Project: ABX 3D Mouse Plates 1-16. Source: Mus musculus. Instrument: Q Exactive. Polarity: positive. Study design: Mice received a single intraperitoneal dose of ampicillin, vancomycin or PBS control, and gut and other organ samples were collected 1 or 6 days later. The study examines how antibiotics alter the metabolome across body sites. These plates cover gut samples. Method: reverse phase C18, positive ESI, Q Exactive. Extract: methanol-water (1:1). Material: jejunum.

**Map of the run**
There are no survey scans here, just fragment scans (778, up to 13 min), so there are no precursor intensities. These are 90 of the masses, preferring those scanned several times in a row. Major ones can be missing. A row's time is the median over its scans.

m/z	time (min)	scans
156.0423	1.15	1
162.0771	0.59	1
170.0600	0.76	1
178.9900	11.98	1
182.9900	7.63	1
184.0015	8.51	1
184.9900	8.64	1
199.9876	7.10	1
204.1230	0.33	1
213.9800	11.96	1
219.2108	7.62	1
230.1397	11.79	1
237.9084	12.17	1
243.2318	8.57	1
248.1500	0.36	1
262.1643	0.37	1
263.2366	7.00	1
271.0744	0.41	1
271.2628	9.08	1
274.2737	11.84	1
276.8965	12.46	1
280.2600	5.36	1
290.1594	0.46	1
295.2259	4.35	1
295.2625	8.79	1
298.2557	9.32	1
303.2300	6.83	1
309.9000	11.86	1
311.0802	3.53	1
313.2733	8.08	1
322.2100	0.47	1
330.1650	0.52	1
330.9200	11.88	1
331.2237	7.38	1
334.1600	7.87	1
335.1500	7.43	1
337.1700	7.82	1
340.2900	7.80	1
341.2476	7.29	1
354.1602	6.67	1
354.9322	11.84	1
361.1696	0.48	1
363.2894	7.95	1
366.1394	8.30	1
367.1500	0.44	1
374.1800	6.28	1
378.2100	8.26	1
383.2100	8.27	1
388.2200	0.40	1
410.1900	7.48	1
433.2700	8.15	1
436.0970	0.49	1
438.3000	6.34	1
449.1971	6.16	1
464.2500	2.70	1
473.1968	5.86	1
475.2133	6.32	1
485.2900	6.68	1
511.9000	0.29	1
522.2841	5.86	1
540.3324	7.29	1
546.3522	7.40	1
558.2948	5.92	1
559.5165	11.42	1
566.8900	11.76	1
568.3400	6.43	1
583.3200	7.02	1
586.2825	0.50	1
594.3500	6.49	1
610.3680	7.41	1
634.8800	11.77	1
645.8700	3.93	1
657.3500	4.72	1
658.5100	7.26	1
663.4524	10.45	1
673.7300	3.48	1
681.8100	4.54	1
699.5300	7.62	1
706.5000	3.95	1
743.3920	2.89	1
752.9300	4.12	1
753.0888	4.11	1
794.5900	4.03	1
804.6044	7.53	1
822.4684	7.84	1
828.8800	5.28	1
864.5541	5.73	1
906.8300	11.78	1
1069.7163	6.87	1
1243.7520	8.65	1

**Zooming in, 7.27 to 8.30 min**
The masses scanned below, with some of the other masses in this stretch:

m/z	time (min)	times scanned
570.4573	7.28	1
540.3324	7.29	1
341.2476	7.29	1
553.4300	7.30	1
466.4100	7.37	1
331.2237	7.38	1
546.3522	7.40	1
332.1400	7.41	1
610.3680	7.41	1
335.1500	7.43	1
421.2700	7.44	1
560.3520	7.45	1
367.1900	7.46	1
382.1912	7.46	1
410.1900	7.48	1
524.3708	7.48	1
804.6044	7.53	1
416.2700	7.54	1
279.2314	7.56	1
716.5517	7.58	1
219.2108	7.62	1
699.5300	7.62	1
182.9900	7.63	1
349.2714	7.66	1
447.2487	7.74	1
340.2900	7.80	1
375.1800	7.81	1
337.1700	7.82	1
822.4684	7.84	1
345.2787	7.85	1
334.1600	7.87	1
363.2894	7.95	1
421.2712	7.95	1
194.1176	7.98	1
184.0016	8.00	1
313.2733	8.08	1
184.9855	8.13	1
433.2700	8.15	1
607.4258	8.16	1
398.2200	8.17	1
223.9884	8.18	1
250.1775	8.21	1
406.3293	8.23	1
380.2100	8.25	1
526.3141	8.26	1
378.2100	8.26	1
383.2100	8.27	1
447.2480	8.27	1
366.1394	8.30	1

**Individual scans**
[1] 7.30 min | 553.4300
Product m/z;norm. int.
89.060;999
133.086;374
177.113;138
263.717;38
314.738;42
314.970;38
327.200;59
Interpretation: C29H61O9+; most likely C29H60O9 as [M+H]+. No structure assigned.
Possible structures for C29H60O9 [M+H]+ (probability):
CCCCCCCCCCCC(C)OCCOCCOCCOCCOCCOCCOCCOCCO, p=0.14
CCCCCCCCCCCCCOCCOCCOCCOCCOCCOCCOCCOCCO, p=0.11
something else, p=0.75
Peak formulas, by exact mass:
89.060 C4H9O2+
133.086 C6H13O3+
177.113 C8H17O4+
327.200 C14H31O8+

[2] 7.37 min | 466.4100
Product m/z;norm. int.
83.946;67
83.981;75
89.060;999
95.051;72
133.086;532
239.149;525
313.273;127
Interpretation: C25H56NO6+; most likely C25H52O6 as [M+NH4]+. No structure assigned.
Possible structures for C25H52O6 [M+NH4]+ (probability):
CCCCCCCCCCCCCCCOCCOCCOCCOCCOCCO, p=0.29
CCCCCCCCCCCCCC(C)OCCOCCOCCOCCOCCO (in silico), p=0.06
something else, p=0.65
Peak formulas, by exact mass:
239.149 C10H23O6+

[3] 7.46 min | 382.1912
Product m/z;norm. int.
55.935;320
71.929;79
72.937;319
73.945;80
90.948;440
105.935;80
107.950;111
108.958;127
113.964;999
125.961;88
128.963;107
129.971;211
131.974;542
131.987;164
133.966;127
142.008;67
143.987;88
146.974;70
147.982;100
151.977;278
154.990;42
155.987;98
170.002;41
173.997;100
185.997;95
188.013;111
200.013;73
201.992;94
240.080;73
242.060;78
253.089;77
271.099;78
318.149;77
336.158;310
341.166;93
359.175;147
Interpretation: Likely iron adduct ion: FeC18H34N2O3+.

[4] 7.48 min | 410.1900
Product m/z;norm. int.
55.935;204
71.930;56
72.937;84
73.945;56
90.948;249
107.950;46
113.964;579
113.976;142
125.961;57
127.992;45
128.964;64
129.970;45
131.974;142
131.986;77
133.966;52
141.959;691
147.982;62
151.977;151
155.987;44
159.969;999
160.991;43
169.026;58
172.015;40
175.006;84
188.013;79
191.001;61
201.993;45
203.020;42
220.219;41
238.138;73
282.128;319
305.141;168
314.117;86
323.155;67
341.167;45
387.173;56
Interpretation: Likely iron adduct ion: FeC18H39O4Cl+.

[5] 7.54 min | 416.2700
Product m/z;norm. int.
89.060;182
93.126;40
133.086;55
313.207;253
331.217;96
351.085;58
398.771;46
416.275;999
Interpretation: By mass alone: 133.086 C6H13O3+, 89.060 C4H9O2+. Often a marker: 133.086 (polyethylene glycol unit), 89.060 (polyethylene glycol unit); isomers are possible. No confident formula. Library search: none.

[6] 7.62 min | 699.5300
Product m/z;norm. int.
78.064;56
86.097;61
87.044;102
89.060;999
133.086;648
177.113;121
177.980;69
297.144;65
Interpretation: By mass alone: 133.086 C6H13O3+, 89.060 C4H9O2+, 87.044 C4H7O2+, 86.097 C5H12N+. Often a marker: 133.086 (polyethylene glycol unit), 89.060 (polyethylene glycol unit); isomers are possible. No confident formula. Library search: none.

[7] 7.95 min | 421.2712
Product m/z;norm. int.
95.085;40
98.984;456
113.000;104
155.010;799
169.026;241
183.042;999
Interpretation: Ion formula probably C21H42O6P+.
Peak formulas, by exact mass:
95.085 C7H11+
98.984 H4O4P+
113.000 CH6O4P+
155.010 C3H8O5P+
169.026 C4H10O5P+
183.042 C5H12O5P+

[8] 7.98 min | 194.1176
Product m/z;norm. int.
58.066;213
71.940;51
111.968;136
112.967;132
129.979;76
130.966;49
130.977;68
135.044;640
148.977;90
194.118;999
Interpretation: C11H16NO2+; most likely C11H16NO2 as [M]+. No structure assigned.
Possible structures for C11H16NO2 [M]+ (probability):
(4-carboxyphenyl)methyl-trimethylazanium, C[N+](C)(C)Cc1ccc(C(=O)O)cc1, p=0.52
something else, p=0.48
Peak formulas, by exact mass:
58.066 C3H8N+ (loss of C8H8O2)
135.044 C8H7O2+ (loss of C3H9N)
194.118 C11H16NO2+ precursor

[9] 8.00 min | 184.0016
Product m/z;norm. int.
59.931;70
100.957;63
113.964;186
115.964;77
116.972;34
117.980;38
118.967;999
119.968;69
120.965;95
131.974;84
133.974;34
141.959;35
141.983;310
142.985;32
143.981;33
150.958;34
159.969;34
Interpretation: Reads as inorganic or metal-containing ion.

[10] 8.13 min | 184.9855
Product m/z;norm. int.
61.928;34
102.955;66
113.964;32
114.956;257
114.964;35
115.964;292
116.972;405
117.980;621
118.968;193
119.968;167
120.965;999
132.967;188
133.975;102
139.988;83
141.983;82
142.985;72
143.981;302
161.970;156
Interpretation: Reads as inorganic or metal-containing ion.

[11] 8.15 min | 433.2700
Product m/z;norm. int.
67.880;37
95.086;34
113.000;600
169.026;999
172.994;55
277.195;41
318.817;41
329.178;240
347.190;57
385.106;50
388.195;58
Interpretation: Ion formula probably C20H43NaO6P+. This ion alone may not settle the call.

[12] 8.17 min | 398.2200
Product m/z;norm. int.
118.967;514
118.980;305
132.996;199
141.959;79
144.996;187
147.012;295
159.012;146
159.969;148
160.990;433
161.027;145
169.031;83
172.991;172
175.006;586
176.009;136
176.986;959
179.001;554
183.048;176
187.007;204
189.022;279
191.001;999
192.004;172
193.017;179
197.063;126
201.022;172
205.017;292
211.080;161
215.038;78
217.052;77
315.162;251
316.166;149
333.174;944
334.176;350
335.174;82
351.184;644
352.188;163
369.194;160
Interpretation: Ranked ion formulas (unconfirmed): C17H36NO7S+, score 0.19. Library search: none.

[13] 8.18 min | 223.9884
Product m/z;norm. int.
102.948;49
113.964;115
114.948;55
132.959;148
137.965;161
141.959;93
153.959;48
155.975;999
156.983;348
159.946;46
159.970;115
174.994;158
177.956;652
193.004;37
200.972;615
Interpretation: Reads as inorganic or metal-containing ion.

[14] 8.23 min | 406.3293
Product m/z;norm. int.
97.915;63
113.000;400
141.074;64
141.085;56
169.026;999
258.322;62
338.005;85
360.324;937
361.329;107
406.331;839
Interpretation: Ion formula probably C23H45NNaO3+. A better scan would help confirm this.
Peak formulas, by exact mass:
360.324 C22H43NNaO+ (loss of CH2O2)
406.331 C23H45NNaO3+ precursor

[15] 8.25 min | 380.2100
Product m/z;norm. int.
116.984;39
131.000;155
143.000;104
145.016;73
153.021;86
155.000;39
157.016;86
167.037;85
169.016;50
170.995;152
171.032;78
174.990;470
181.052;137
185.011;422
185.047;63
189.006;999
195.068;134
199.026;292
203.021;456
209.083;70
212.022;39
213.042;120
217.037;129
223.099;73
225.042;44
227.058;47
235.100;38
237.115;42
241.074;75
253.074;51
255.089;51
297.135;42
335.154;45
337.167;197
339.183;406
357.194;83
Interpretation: Reads as metal adduct ion.

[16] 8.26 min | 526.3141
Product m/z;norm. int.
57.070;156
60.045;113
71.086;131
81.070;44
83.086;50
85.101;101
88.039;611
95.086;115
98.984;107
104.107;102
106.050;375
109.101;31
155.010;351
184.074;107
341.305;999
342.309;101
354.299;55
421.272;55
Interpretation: Tentatively the lipid LPS 18:0 (C24H48NO9P, [M+H]+).
Peak formulas, by exact mass:
57.070 C4H9+
60.045 C2H6NO+
71.086 C5H11+
81.070 C6H9+
83.086 C6H11+
85.101 C6H13+
88.039 C3H6NO2+
95.086 C7H11+
98.984 H4O4P+
104.107 C5H14NO+
106.050 C3H8NO3+
155.010 C3H8O5P+
184.074 C5H15NO4P+
341.305 C21H41O3+ (loss of C3H8NO6P)
421.272 C21H42O6P+ (loss of C3H7NO3)

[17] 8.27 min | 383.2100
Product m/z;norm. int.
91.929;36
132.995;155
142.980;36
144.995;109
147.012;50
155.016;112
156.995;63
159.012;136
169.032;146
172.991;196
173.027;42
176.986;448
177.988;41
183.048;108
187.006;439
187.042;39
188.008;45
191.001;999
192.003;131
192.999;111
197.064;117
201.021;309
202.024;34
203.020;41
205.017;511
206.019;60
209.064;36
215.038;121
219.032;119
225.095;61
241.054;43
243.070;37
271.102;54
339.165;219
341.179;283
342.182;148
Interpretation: Ranked ion formulas (unconfirmed): C17H35O7S+, score 0.41. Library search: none.

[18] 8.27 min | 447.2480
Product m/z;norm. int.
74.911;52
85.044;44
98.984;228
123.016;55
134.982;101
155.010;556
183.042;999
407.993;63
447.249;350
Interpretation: Tentatively CCCCCCCCCCCCCCCC(=O)OCC(O)COP(=O)(O)OC or a related isomer (C20H41O7P, [M+Na]+). Likely class: Glycerophospholipids. A better scan would help confirm this.
Peak formulas, by exact mass:
134.982 CH5NaO4P+
447.249 C20H41NaO7P+ precursor

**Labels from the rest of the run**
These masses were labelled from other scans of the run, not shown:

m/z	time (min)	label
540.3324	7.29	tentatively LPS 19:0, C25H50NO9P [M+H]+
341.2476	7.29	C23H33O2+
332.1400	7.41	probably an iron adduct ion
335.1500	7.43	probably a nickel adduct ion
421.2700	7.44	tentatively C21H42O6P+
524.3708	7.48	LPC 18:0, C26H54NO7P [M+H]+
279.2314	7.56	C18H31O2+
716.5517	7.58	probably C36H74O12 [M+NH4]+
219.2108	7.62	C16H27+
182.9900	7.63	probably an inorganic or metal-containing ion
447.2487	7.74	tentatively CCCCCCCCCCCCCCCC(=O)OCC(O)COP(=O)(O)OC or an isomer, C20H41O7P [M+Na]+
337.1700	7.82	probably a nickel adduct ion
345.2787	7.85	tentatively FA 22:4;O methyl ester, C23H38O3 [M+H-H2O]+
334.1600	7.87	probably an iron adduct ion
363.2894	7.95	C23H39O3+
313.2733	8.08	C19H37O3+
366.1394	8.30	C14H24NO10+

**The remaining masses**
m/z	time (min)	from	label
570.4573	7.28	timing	probably [M+NH4]+ of the molecule that gives 553.4300 (C29H60O9)
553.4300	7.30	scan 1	probably C29H60O9 [M+H]+
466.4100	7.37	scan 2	probably C25H52O6 [M+NH4]+
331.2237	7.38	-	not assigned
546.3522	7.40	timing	probably [M+Na]+ of the molecule that gives 524.3708 (LPC 18:0)
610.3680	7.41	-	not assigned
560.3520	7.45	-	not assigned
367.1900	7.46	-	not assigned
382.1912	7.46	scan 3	probably an iron adduct ion
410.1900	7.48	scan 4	probably an iron adduct ion
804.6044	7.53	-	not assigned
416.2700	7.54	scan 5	not assigned
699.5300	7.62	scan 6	not assigned
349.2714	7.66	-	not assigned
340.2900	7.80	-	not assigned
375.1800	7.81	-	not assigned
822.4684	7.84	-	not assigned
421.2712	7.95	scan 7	tentatively C21H42O6P+
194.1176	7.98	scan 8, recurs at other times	probably C11H16NO2 [M]+ (perhaps background, or a peak's tail)
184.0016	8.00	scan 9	probably an inorganic or metal-containing ion
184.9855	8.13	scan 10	probably an inorganic or metal-containing ion
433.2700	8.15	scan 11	tentatively C20H43NaO6P+
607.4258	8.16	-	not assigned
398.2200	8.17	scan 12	not assigned
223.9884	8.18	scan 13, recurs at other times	probably an inorganic or metal-containing ion (perhaps background, or a peak's tail)
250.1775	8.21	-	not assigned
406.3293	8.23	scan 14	tentatively C23H45NNaO3+
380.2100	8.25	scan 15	probably a metal adduct ion
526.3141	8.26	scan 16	tentatively LPS 18:0, C24H48NO9P [M+H]+
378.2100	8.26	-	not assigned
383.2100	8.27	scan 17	not assigned
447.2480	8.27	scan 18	tentatively CCCCCCCCCCCCCCCC(=O)OCC(O)COP(=O)(O)OC or an isomer, C20H41O7P [M+Na]+

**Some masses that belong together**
- At 7.30 min, 2 masses probably come from one molecule, C29H60O9: 553.4300 [M+H]+ and 570.4573 [M+NH4]+.
- At 7.48 min, 2 masses probably come from one molecule, LPC 18:0 (C26H54NO7P): 524.3708 [M+H]+ and 546.3522 [M+Na]+.